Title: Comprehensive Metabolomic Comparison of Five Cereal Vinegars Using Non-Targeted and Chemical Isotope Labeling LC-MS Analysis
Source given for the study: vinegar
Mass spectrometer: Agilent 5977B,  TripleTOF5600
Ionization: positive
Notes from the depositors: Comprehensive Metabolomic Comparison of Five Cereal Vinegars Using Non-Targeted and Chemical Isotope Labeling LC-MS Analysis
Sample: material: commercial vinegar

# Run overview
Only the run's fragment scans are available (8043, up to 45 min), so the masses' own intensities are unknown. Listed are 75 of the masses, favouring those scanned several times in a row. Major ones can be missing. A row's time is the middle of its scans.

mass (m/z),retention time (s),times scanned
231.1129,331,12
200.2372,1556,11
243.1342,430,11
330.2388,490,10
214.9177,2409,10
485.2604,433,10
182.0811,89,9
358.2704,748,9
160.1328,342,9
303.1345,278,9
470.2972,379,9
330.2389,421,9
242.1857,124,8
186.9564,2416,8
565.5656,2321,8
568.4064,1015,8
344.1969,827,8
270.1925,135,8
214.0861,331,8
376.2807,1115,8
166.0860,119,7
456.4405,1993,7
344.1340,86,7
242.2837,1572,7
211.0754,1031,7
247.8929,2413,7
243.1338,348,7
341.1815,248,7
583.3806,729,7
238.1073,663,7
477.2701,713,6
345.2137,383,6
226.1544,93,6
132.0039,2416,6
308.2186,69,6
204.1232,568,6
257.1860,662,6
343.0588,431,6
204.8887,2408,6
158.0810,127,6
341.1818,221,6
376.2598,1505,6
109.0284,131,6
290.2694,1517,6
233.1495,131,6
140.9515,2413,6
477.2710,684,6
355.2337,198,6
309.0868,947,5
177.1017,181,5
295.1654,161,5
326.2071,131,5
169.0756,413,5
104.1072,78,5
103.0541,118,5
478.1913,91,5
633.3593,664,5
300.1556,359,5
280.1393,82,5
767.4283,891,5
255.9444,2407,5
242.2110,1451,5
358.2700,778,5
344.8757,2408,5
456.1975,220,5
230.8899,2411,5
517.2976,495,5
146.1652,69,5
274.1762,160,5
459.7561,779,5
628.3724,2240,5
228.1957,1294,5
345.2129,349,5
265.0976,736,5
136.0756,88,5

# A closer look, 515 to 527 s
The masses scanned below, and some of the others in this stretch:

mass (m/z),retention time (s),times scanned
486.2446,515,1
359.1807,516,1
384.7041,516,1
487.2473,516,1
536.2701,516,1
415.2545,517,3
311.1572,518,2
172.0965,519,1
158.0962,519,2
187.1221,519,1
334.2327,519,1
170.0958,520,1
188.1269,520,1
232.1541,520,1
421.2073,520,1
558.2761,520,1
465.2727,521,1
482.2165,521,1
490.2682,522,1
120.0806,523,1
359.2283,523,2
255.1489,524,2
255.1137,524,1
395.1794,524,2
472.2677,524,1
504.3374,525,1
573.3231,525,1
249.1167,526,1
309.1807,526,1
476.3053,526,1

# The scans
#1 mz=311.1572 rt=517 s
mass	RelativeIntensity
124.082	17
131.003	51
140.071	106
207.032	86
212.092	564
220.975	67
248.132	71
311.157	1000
C13H24N2NaO5+; most likely C13H24N2O5 as [M+Na]+. No structure assigned.
Fragment ions:
  140.071 C7H10NO2+ (C6H14NNaO3 lost)
  212.092 C10H14NO4+
  311.157 C13H24N2NaO5+ (precursor)

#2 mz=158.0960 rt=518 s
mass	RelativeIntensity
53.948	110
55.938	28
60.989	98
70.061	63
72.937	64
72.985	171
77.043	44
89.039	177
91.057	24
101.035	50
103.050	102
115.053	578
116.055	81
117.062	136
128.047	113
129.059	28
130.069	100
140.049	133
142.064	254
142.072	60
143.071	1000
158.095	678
Composition C11H12N+; not identified further. A better scan would help confirm this. Much of the strong signal is not assigned to this ion.

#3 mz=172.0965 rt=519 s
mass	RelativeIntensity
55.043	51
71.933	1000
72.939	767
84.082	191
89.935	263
Best ion formula, uncertain: C8H14NO3+. Much of the strong signal is not assigned to this ion.

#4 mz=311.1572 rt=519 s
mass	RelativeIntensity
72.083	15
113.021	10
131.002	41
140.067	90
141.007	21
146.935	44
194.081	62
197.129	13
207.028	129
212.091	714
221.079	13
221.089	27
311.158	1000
C13H24N2NaO5+; most likely C13H24N2O5 as [M+Na]+. No structure assigned.
Fragment ions:
  194.081 C10H12NO3+
  212.091 C10H14NO4+
  311.158 C13H24N2NaO5+ (precursor)

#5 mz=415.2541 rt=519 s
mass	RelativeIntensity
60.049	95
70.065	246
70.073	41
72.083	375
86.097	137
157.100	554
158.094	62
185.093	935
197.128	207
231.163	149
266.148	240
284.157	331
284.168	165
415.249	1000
Low-mass fragments fit 86.097 C5H12N+, 70.065 C4H8N+.

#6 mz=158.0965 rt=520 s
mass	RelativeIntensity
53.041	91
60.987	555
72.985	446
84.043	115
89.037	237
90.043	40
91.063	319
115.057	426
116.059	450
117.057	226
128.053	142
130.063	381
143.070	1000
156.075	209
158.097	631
C11H12N+; most likely C11H11N as [M+H]+. No structure assigned. Much of the strong signal is not assigned to this ion.

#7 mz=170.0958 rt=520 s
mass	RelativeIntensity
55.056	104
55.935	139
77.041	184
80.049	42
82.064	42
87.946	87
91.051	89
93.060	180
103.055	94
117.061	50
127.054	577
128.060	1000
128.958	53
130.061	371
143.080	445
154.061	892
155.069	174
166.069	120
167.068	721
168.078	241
Low-mass fragments fit 127.054 C10H7+, 103.055 C8H7+.

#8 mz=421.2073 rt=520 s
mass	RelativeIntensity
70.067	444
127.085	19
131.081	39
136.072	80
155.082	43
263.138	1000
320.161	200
C20H29N4O6+; most likely C20H28N4O6 as [M+H]+. No structure assigned.
Fragment ions:
  136.072 C3H10N3O3+
  155.082 C7H11N2O2+
  263.138 C14H19N2O3+ (C6H10N2O3 lost)
  320.161 C16H22N3O4+ (C4H7NO2 lost)
Candidates for C20H28N4O6 [M+H]+, with the chance of each:
  CC(O)C(N)C(=O)NCC(=O)N1CCCC1C(=O)NC(Cc1ccccc1)C(=O)O (in silico): 0.17
  other: 0.83

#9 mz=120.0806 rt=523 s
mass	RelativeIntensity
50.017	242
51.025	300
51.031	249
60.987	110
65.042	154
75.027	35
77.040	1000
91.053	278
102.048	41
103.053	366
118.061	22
Best ion formula, uncertain: C8H10N+. The call may need more than this one scan.

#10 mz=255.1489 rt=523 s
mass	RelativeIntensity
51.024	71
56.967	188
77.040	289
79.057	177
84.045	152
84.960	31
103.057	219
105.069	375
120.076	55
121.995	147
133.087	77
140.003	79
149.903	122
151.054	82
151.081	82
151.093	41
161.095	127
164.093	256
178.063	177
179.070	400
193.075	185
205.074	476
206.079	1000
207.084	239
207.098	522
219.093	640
Low-mass fragments fit 105.069 C8H9+, 84.045 C4H6NO+.

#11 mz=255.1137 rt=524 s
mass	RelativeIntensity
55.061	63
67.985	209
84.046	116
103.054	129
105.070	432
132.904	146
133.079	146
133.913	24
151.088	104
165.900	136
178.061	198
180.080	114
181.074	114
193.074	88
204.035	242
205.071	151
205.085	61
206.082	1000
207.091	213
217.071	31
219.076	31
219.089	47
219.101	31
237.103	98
Best ion formula, uncertain: C15H15N2O2+. A better scan would help confirm this.

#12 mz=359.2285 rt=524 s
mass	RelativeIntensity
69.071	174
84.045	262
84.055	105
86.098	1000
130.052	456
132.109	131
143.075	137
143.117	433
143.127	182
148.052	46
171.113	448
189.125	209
C16H31N4O5+; most likely C16H30N4O5 as [M+H]+. No structure assigned.

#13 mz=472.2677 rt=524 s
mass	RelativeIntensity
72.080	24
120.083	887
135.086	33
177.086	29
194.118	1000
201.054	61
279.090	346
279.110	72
Best ion formula, uncertain: C27H38NO6+. Much of the strong signal is not assigned to this ion.

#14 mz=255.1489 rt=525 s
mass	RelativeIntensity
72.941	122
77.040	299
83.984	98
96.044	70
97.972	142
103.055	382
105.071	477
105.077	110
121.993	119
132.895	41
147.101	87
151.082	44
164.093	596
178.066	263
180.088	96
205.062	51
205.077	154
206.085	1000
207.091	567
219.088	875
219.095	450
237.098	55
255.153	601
Low-mass fragments fit 105.071 C8H9+, 103.055 C8H7+.

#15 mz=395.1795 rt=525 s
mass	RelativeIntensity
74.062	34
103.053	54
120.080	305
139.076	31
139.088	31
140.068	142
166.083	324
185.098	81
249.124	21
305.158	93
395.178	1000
Low-mass fragments fit 139.076 C8H11O2+, 120.080 C8H10N+.

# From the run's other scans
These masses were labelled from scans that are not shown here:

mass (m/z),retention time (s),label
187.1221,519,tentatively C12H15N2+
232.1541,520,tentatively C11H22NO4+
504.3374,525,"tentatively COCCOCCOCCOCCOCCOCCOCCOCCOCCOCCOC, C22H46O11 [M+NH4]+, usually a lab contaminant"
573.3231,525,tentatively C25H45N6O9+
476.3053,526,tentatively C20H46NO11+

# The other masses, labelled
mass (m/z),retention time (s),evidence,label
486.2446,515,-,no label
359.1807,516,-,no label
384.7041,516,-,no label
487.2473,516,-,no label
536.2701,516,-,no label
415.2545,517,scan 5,no label
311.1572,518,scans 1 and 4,probably C13H24N2O5 [M+Na]+
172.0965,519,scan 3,tentatively C8H14NO3+ (the spectrum may be mixed)
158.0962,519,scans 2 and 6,probably C11H11N [M+H]+ (the spectrum may be mixed)
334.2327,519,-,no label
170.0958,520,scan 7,no label
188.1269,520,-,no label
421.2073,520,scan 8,probably C20H28N4O6 [M+H]+
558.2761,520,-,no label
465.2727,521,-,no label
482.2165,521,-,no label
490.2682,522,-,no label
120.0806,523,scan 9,tentatively C8H10N+
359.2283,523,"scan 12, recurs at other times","probably C16H30N4O5 [M+H]+ (perhaps background, or a peak's tail)"
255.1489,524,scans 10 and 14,no label
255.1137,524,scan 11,tentatively C15H15N2O2+
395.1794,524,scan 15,no label
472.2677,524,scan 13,tentatively C27H38NO6+ (the spectrum may be mixed)
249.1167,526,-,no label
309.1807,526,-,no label